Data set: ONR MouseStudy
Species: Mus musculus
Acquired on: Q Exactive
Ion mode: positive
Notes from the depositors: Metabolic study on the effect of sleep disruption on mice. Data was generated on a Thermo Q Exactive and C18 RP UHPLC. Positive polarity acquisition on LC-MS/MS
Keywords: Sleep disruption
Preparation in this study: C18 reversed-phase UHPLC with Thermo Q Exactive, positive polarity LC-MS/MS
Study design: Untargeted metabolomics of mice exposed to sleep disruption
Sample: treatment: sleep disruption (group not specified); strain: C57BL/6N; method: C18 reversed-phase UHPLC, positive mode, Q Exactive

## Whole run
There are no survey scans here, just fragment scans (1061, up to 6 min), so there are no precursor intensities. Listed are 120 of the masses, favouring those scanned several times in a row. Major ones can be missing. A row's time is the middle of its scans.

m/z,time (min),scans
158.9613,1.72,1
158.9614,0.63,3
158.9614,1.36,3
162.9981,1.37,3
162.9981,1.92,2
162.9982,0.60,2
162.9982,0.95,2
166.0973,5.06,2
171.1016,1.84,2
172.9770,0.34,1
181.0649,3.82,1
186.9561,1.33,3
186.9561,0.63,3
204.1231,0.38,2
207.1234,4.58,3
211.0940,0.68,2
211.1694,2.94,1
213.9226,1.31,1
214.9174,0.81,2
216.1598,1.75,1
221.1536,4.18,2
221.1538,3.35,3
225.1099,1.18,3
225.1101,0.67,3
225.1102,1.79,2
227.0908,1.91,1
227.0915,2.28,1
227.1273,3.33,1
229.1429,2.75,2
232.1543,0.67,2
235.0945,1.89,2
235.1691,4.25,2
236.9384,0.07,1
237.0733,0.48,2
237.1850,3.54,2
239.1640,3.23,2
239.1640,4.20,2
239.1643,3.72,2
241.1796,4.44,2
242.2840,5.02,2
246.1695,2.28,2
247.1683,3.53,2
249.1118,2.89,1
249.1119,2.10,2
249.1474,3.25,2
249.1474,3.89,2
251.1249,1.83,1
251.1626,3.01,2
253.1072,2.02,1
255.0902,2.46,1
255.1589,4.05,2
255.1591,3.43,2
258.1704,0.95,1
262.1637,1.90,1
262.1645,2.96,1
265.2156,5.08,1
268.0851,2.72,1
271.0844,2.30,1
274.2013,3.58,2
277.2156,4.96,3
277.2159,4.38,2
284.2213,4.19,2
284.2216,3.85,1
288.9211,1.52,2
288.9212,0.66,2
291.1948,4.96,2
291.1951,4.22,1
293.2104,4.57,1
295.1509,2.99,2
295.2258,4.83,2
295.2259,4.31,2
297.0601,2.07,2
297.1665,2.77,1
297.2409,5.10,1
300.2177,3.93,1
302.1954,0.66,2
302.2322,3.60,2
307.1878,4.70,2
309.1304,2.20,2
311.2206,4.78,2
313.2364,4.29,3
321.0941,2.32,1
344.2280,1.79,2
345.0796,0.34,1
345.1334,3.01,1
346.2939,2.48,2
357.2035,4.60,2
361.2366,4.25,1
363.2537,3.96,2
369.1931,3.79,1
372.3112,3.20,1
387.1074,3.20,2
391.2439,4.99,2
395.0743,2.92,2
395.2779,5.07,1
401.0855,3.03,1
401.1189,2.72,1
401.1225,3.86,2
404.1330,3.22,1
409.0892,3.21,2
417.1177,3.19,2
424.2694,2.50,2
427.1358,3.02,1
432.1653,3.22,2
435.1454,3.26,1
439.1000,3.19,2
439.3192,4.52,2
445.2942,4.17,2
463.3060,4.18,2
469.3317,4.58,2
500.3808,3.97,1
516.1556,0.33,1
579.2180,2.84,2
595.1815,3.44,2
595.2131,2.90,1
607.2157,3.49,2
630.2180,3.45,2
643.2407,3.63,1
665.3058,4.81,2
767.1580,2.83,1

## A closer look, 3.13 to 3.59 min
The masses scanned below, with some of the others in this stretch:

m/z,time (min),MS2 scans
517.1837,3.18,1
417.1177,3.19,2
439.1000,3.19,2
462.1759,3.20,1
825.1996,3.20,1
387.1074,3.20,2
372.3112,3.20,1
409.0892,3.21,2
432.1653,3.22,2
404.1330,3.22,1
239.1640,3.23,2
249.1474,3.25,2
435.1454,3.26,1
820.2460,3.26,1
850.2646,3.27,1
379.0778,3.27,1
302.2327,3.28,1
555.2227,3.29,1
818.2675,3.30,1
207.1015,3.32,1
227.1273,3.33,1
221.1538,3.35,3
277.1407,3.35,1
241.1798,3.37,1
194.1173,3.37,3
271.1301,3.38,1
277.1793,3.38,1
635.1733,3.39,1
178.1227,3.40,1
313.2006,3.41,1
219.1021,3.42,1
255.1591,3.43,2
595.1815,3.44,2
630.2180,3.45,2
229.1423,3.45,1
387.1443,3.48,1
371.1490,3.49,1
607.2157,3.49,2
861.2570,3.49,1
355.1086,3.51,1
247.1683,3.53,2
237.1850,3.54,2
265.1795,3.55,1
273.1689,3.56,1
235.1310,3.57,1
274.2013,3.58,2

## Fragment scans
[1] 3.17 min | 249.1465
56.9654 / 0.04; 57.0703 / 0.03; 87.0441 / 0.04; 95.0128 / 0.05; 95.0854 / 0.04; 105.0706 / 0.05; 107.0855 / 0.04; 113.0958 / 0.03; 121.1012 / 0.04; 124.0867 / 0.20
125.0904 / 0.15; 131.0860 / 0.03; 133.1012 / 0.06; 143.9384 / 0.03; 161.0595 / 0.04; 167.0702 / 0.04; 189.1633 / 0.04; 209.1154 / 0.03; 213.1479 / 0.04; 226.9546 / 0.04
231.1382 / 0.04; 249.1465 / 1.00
By mass alone: 121.1012 C9H13+, 107.0855 C8H11+, 95.0854 C7H11+, 87.0441 C4H7O2+, 57.0703 C4H9+.

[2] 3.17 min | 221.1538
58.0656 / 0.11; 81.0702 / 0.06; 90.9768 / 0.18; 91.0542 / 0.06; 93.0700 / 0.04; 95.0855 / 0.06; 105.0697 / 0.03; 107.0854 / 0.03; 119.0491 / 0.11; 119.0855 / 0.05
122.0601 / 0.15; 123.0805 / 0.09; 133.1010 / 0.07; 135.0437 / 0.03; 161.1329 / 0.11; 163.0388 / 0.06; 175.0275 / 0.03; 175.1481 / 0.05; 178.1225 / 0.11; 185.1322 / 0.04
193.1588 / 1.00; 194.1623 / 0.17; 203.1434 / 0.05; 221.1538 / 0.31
The ion is C14H21O2+.
Peak assignments:
- 221.1538 C14H21O2+ precursor
- 203.1434 C14H19O+ (H2O lost)
- 193.1588 C13H21O+ (CO lost)
- 175.1481 C13H19+ (CH2O2 lost)
- 161.1329 C12H17+ (C2H4O2 lost)
- 133.1010 C10H13+ (C4H8O2 lost)
- 123.0805 C8H11O+ (C6H10O lost)
- 119.0855 C9H11+
- 119.0491 C8H7O+
- 95.0855 C7H11+
- 91.0542 C7H7+
- 81.0702 C6H9+

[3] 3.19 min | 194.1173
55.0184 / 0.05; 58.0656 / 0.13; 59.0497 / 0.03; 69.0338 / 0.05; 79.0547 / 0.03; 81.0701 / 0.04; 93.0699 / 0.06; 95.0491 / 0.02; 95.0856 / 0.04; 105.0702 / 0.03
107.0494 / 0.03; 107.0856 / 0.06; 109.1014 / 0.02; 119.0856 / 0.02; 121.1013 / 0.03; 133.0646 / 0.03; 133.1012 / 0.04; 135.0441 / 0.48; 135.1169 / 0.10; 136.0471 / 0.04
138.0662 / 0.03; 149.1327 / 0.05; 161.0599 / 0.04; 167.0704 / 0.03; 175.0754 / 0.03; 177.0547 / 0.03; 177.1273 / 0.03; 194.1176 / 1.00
The ion is C11H16NO2+.
Peak assignments:
- 194.1176 C11H16NO2+ precursor
- 135.1169 C10H15+ (CHNO2 lost)
- 135.0441 C8H7O2+ (C3H9N lost)
- 133.1012 C10H13+ (CH3NO2 lost)
- 133.0646 C9H9O+ (C2H7NO lost)
- 121.1013 C9H13+ (C2H3NO2 lost)
- 119.0856 C9H11+ (C2H5NO2 lost)
- 109.1014 C8H13+ (C3H3NO2 lost)
- 107.0856 C8H11+ (C3H5NO2 lost)
- 107.0494 C7H7O+ (C4H9NO lost)
- 105.0702 C8H9+ (C3H7NO2 lost)
- 95.0856 C7H11+ (C4H5NO2 lost)
- 95.0491 C6H7O+ (C5H9NO lost)
- 93.0699 C7H9+
- 81.0701 C6H9+
- 79.0547 C6H7+
- 69.0338 C4H5O+
- 59.0497 C3H7O+
- 58.0656 C3H8N+
- 55.0184 C3H3O+

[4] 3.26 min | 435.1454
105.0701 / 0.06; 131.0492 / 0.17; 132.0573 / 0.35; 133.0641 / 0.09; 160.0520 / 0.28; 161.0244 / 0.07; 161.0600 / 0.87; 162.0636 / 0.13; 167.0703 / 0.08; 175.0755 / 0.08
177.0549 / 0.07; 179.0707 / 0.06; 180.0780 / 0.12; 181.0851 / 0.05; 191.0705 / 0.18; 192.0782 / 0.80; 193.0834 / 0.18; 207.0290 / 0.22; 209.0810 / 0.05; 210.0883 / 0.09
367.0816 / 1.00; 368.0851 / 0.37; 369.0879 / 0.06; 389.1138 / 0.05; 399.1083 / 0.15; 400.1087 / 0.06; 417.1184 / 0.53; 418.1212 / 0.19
Formula candidates: C14H31N2O9S2+, score 0.13; C23H20FN4O4+, score 0.13. Losses from the precursor: C5H8 to 367.0816. By mass alone: 105.0701 C8H9+.

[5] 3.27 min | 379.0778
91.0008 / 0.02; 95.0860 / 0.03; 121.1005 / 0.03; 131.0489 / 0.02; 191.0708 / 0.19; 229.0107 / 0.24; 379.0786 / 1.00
Best ion formula, uncertain: C19H16NaO7+.
Peak assignments:
- 379.0786 C19H16NaO7+ precursor
- 229.0107 C10H6NaO5+
- 191.0708 C11H11O3+
- 131.0489 C9H7O+
- 95.0860 C7H11+
Structure candidates for C19H16O7 [M+Na]+, most likely first:
- COc1cc(C2COc3c(c(OC)cc4ccc(=O)oc34)O2)ccc1O: 0.19
- not listed: 0.81

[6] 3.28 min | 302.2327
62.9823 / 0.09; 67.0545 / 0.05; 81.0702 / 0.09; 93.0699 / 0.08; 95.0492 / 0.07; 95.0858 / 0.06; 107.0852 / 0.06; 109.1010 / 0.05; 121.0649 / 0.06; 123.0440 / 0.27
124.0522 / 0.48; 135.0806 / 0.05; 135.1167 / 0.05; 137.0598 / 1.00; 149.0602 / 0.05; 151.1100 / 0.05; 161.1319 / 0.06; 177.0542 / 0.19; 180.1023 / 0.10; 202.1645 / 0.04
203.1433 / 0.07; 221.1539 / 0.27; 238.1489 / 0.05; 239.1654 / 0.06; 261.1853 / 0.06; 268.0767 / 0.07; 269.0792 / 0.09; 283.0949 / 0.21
Best ion formula, uncertain: C16H32NO4+. This spectrum alone may not be enough to confirm it.
Peak assignments:
- 239.1654 C14H23O3+
- 221.1539 C14H21O2+
- 203.1433 C14H19O+
- 161.1319 C12H17+
- 149.0602 C9H9O2+
- 137.0598 C8H9O2+
- 135.1167 C10H15+
- 135.0806 C9H11O+
- 124.0522 C7H8O2+•
- 123.0440 C7H7O2+
- 121.0649 C8H9O+
- 109.1010 C8H13+
- 107.0852 C8H11+
- 95.0858 C7H11+
- 95.0492 C6H7O+
- 93.0699 C7H9+
- 81.0702 C6H9+
- 67.0545 C5H7+

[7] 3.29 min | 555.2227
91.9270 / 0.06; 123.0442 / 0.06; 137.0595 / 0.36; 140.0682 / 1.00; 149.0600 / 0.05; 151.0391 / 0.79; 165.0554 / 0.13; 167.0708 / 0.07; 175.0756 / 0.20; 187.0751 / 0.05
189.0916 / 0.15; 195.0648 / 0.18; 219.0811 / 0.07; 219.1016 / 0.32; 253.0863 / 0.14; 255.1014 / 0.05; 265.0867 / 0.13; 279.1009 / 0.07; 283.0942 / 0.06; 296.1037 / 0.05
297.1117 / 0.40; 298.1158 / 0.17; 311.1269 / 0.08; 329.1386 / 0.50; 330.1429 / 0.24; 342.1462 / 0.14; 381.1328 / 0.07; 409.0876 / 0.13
C30H35O10+; most likely C30H34O10 as [M+H]+. No structure assigned.
Peak assignments:
- 381.1328 C22H21O6+
- 342.1462 C20H22O5+•
- 329.1386 C19H21O5+
- 311.1269 C19H19O4+
- 297.1117 C18H17O4+
- 279.1009 C18H15O3+
- 265.0867 C17H13O3+
- 255.1014 C16H15O3+
- 253.0863 C16H13O3+
- 219.1016 C13H15O3+
- 219.0811 C16H11O+
- 195.0648 C10H11O4+
- 189.0916 C12H13O2+
- 187.0751 C12H11O2+
- 175.0756 C11H11O2+
- 167.0708 C9H11O3+
- 165.0554 C9H9O3+
- 151.0391 C8H7O3+
- 149.0600 C9H9O2+
- 137.0595 C8H9O2+
- 123.0442 C7H7O2+
Structure candidates for C30H34O10 [M+H]+, most likely first:
- COc1cc(C(=O)C(CO)Oc2ccc(C3Oc4c(OC)cc(CCCO)cc4C3CO)cc2OC)ccc1O (in silico): 0.15
- not listed: 0.85

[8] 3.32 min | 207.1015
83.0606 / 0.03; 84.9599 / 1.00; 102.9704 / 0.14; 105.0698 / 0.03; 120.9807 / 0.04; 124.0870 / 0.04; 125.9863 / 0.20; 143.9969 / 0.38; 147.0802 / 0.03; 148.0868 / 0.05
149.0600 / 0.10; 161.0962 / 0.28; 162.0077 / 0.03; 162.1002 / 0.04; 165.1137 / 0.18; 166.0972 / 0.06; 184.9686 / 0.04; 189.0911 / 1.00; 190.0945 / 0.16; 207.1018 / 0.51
Best ion formula, uncertain: C12H15O3+. Some main peaks are unassigned, so the spectrum may be mixed.

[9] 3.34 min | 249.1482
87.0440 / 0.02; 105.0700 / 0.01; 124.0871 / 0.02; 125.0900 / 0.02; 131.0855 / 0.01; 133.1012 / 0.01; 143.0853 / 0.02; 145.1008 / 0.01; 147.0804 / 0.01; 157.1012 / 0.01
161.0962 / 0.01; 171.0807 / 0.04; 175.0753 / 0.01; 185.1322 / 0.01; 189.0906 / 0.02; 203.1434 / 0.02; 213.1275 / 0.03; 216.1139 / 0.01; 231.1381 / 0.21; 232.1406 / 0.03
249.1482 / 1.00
The ion is C15H21O3+.
Peak assignments:
- 249.1482 C15H21O3+ precursor
- 231.1381 C15H19O2+ (H2O lost)
- 213.1275 C15H17O+ (2 H2O lost)
- 203.1434 C14H19O+ (CH2O2 lost)
- 189.0906 C12H13O2+ (C3H8O lost)
- 171.0807 C12H11O+
- 161.0962 C11H13O+ (C4H8O2 lost)
- 157.1012 C12H13+ (C3H8O3 lost)
- 147.0804 C10H11O+
- 143.0853 C11H11+
- 131.0855 C10H11+
- 87.0440 C4H7O2+

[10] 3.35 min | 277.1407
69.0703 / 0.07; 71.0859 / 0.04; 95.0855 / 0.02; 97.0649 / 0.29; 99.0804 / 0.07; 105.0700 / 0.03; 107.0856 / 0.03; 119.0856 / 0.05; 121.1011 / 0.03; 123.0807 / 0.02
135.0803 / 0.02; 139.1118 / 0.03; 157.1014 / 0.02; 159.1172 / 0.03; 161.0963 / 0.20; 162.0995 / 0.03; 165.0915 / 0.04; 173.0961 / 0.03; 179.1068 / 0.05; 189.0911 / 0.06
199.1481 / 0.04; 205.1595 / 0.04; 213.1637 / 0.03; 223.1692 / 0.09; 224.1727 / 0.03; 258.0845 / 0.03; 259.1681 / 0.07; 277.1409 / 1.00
Best ion formula, uncertain: C14H22NaO4+.
Peak assignments:
- 277.1409 C14H22NaO4+ precursor
- 189.0911 C12H13O2+
- 179.1068 C11H15O2+ (C3H7NaO2 lost)
- 173.0961 C12H13O+
- 165.0915 C10H13O2+
- 161.0963 C11H13O+
- 159.1172 C12H15+
- 157.1014 C12H13+
- 139.1118 C9H15O+
- 135.0803 C9H11O+
- 123.0807 C8H11O+
- 121.1011 C9H13+
- 119.0856 C9H11+
- 107.0856 C8H11+
- 105.0700 C8H9+
- 99.0804 C6H11O+
- 97.0649 C6H9O+
- 95.0855 C7H11+
- 71.0859 C5H11+
- 69.0703 C5H9+

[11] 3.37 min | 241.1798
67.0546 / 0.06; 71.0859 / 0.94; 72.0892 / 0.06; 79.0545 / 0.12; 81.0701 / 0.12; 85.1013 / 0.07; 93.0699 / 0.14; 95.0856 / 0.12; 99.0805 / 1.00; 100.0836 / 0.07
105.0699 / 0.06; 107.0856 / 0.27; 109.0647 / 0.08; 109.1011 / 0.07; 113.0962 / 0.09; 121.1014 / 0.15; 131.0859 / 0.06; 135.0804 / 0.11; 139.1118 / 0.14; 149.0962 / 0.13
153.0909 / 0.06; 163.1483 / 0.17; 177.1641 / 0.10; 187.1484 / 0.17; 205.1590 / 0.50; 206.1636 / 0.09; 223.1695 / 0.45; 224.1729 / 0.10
A weak lead: FA 14:2;O, C14H24O3, [M+H]+.
Peak assignments:
- 223.1695 C14H23O2+ (H2O lost)
- 205.1590 C14H21O+ (2 H2O lost)
- 187.1484 C14H19+ (3 H2O lost)
- 177.1641 C13H21+ (CH2O2 + H2O lost)
- 163.1483 C12H19+ (C2H6O3 lost)
- 153.0909 C9H13O2+ (C5H12O lost)
- 139.1118 C9H15O+
- 131.0859 C10H11+
- 121.1014 C9H13+
- 113.0962 C7H13O+
- 109.1011 C8H13+
- 109.0647 C7H9O+
- 107.0856 C8H11+
- 105.0699 C8H9+
- 99.0805 C6H11O+
- 95.0856 C7H11+
- 93.0699 C7H9+
- 85.1013 C6H13+
- 81.0701 C6H9+
- 79.0545 C6H7+
- 71.0859 C5H11+
- 67.0546 C5H7+

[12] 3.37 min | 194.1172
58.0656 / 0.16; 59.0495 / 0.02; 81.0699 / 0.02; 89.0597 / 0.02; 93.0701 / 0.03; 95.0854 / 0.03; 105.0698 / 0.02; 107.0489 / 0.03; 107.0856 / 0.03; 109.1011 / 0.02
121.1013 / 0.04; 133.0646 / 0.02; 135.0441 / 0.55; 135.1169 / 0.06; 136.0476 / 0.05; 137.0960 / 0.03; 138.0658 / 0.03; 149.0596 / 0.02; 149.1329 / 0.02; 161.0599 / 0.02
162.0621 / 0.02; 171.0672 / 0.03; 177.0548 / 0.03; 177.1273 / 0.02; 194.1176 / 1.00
The ion is C11H16NO2+.
Peak assignments:
- 194.1176 C11H16NO2+ precursor
- 137.0960 C9H13O+ (C2H3NO lost)
- 135.1169 C10H15+ (CHNO2 lost)
- 135.0441 C8H7O2+ (C3H9N lost)
- 121.1013 C9H13+ (C2H3NO2 lost)
- 107.0856 C8H11+ (C3H5NO2 lost)
- 107.0489 C7H7O+ (C4H9NO lost)
- 105.0698 C8H9+ (C3H7NO2 lost)
- 95.0854 C7H11+ (C4H5NO2 lost)
- 93.0701 C7H9+
- 59.0495 C3H7O+
- 58.0656 C3H8N+

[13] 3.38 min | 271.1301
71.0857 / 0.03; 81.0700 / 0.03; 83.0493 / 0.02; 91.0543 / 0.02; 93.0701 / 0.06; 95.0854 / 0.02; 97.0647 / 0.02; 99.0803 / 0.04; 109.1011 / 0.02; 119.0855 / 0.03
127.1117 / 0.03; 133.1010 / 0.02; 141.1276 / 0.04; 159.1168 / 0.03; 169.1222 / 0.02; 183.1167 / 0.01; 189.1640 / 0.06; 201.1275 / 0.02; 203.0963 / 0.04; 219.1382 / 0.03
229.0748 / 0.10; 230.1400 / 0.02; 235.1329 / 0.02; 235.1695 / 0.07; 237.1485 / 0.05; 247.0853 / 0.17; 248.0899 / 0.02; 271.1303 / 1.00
Best ion formula, uncertain: C15H20NaO3+. Another ion of the same compound would help confirm this.

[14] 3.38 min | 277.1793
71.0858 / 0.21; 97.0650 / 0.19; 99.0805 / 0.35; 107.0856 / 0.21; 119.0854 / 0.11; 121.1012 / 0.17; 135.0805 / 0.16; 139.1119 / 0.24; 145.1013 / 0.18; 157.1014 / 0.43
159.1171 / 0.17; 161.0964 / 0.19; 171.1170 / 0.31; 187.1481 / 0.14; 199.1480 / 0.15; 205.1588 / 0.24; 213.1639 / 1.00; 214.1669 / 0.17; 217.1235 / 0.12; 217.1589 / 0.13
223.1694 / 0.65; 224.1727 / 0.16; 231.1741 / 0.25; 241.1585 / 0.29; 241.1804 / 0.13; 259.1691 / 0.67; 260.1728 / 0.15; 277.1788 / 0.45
The ion is C17H25O3+.
Peak assignments:
- 277.1788 C17H25O3+ precursor
- 259.1691 C17H23O2+ (H2O lost)
- 241.1585 C17H21O+ (2 H2O lost)
- 231.1741 C16H23O+ (CH2O2 lost)
- 223.1694 C14H23O2+ (C3H2O lost)
- 217.1589 C15H21O+ (C2H4O2 lost)
- 217.1235 C14H17O2+ (C3H8O lost)
- 213.1639 C16H21+ (CH2O2 + H2O lost)
- 205.1588 C14H21O+ (C3H4O2 lost)
- 199.1480 C15H19+ (C2H6O3 lost)
- 187.1481 C14H19+ (C3H6O3 lost)
- 171.1170 C13H15+
- 161.0964 C11H13O+
- 159.1171 C12H15+
- 157.1014 C12H13+
- 145.1013 C11H13+
- 139.1119 C9H15O+
- 135.0805 C9H11O+
- 121.1012 C9H13+
- 119.0854 C9H11+
- 107.0856 C8H11+
- 99.0805 C6H11O+
- 97.0650 C6H9O+
- 71.0858 C5H11+

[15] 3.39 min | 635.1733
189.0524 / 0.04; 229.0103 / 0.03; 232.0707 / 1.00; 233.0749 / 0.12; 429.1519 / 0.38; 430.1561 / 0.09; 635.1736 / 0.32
Best ion formula, uncertain: C28H34NaO15+. The selected precursor is its M+2 isotope peak.

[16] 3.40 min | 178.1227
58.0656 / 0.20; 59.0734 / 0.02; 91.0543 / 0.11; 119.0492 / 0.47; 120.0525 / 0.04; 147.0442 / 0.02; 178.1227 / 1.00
The ion is C11H16NO+.
Peak assignments:
- 178.1227 C11H16NO+ precursor
- 119.0492 C8H7O+ (C3H9N lost)
- 91.0543 C7H7+ (C4H9NO lost)
- 58.0656 C3H8N+
Structure candidates for C11H16NO [M]+, most likely first:
- (3-formylphenyl)methyl-trimethylazanium, C[N+](C)(C)Cc1cccc(C=O)c1: 0.34
- (2-formylphenyl)methyl-trimethylazanium, C[N+](C)(C)Cc1ccccc1C=O: 0.27
- trimethyl(phenacyl)azanium, C[N+](C)(C)CC(=O)c1ccccc1: 0.16
- (4-formylphenyl)methyl-trimethylazanium, C[N+](C)(C)Cc1ccc(C=O)cc1: 0.04
- not listed: 0.19

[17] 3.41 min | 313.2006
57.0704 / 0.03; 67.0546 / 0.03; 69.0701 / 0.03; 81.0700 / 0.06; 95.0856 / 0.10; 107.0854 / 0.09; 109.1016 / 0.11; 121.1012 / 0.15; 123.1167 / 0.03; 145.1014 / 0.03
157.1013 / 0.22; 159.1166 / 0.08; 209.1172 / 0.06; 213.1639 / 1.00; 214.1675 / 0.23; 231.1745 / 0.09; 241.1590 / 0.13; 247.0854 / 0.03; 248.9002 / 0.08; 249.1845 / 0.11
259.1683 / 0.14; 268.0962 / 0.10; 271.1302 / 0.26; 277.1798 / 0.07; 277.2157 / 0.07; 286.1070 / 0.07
C17H29O5+; most likely C17H28O5 as [M+H]+. No structure assigned.
Peak assignments:
- 277.1798 C17H25O3+ (2 H2O lost)
- 259.1683 C17H23O2+ (3 H2O lost)
- 249.1845 C16H25O2+ (CH2O2 + H2O lost)
- 241.1590 C17H21O+
- 231.1745 C16H23O+
- 213.1639 C16H21+
- 209.1172 C12H17O3+
- 159.1166 C12H15+
- 157.1013 C12H13+
- 121.1012 C9H13+
- 109.1016 C8H13+
- 107.0854 C8H11+
- 95.0856 C7H11+
- 81.0700 C6H9+

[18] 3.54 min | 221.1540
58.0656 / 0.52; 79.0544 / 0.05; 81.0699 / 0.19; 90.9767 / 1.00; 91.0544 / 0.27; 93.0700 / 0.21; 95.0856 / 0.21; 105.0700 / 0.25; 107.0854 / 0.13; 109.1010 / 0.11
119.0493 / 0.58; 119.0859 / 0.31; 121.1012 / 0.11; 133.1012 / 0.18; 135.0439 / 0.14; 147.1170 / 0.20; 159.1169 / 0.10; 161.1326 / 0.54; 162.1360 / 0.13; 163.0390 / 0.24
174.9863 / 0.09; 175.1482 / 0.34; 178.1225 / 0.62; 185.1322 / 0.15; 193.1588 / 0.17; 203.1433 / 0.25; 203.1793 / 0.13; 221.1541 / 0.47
The ion is C14H21O2+.
Peak assignments:
- 221.1541 C14H21O2+ precursor
- 203.1433 C14H19O+ (H2O lost)
- 193.1588 C13H21O+ (CO lost)
- 185.1322 C14H17+ (2 H2O lost)
- 175.1482 C13H19+ (CH2O2 lost)
- 161.1326 C12H17+ (C2H4O2 lost)
- 159.1169 C12H15+ (C2H6O2 lost)
- 147.1170 C11H15+ (C3H6O2 lost)
- 135.0439 C8H7O2+ (C6H14 lost)
- 133.1012 C10H13+ (C4H8O2 lost)
- 121.1012 C9H13+
- 119.0859 C9H11+
- 119.0493 C8H7O+
- 109.1010 C8H13+
- 107.0854 C8H11+
- 105.0700 C8H9+
- 95.0856 C7H11+
- 93.0700 C7H9+
- 91.0544 C7H7+
- 81.0699 C6H9+
- 79.0544 C6H7+

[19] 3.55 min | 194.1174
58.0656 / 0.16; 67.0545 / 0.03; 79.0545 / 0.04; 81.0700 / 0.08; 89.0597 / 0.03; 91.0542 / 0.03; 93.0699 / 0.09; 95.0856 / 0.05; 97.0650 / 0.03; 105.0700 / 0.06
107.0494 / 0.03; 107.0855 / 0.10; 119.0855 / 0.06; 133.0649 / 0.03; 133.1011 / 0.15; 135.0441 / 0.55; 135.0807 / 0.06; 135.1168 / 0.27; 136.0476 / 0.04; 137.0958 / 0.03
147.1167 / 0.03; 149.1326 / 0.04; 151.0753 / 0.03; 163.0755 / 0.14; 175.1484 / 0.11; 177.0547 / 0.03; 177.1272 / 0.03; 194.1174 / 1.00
The ion is C11H16NO2+.
Peak assignments:
- 194.1174 C11H16NO2+ precursor
- 163.0755 C10H11O2+ (CH5N lost)
- 151.0753 C9H11O2+ (C2H5N lost)
- 137.0958 C9H13O+ (C2H3NO lost)
- 135.1168 C10H15+ (CHNO2 lost)
- 135.0807 C9H11O+ (C2H5NO lost)
- 135.0441 C8H7O2+ (C3H9N lost)
- 133.1011 C10H13+ (CH3NO2 lost)
- 133.0649 C9H9O+ (C2H7NO lost)
- 119.0855 C9H11+ (C2H5NO2 lost)
- 107.0855 C8H11+ (C3H5NO2 lost)
- 107.0494 C7H7O+ (C4H9NO lost)
- 105.0700 C8H9+ (C3H7NO2 lost)
- 97.0650 C6H9O+ (C5H7NO lost)
- 95.0856 C7H11+ (C4H5NO2 lost)
- 93.0699 C7H9+
- 91.0542 C7H7+
- 81.0700 C6H9+
- 79.0545 C6H7+
- 67.0545 C5H7+
- 58.0656 C3H8N+

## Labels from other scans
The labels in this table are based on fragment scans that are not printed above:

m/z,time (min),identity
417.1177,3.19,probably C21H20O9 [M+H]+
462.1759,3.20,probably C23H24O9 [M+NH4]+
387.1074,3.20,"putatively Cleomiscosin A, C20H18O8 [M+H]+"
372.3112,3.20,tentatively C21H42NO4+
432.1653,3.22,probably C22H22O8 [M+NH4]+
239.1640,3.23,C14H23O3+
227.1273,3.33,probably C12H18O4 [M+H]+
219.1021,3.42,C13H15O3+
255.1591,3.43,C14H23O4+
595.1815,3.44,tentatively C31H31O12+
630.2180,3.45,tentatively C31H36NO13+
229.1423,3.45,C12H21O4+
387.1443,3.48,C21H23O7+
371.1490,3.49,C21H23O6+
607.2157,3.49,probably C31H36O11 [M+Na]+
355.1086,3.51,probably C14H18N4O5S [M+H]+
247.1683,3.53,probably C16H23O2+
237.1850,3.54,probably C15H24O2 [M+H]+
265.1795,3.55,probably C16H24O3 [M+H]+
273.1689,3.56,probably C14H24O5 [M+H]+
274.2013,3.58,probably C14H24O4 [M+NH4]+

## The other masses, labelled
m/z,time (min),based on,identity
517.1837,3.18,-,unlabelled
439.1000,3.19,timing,probably [M+Na]+ of the molecule that gives 417.1177 (C21H20O9)
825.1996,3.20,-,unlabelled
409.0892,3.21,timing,probably [M+Na]+ of the molecule that gives 387.1074 (putatively Cleomiscosin A)
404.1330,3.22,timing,probably [M+NH4]+ of the molecule that gives 387.1074 (putatively Cleomiscosin A)
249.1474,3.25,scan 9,C15H21O3+
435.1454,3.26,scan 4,unlabelled
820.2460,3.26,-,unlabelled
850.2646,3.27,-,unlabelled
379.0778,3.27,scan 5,tentatively C19H16NaO7+
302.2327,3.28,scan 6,tentatively C16H32NO4+
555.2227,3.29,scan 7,probably C30H34O10 [M+H]+
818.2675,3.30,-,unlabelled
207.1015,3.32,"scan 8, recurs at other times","tentatively C12H15O3+ (the spectrum may be mixed) (perhaps background, or a peak's tail)"
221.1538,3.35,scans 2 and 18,C14H21O2+
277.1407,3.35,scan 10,tentatively C14H22NaO4+
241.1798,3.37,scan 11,"tentatively FA 14:2;O, C14H24O3 [M+H]+"
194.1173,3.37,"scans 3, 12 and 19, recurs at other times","C11H16NO2+ (perhaps background, or a peak's tail)"
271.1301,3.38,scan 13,tentatively C15H20NaO3+
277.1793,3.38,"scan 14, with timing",probably [M+H-2H2O]+ of the molecule that gives 313.2006 (C17H28O5)
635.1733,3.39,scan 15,perhaps an isotope peak of C28H34NaO15+
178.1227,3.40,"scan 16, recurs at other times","C11H16NO+ (perhaps background, or a peak's tail)"
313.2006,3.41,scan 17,probably C17H28O5 [M+H]+
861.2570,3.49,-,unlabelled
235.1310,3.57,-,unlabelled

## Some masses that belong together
- At 3.19 min, 2 masses probably come from one molecule, C21H20O9: 417.1177 [M+H]+ and 439.1000 [M+Na]+.
- At 3.20 min, 3 masses probably come from one molecule, putatively Cleomiscosin A (C20H18O8): 387.1074 [M+H]+, 409.0892 [M+Na]+ and 404.1330 [M+NH4]+.
- At 3.41 min, 2 masses probably come from one molecule, C17H28O5: 313.2006 [M+H]+ and 277.1793 [M+H-2H2O]+.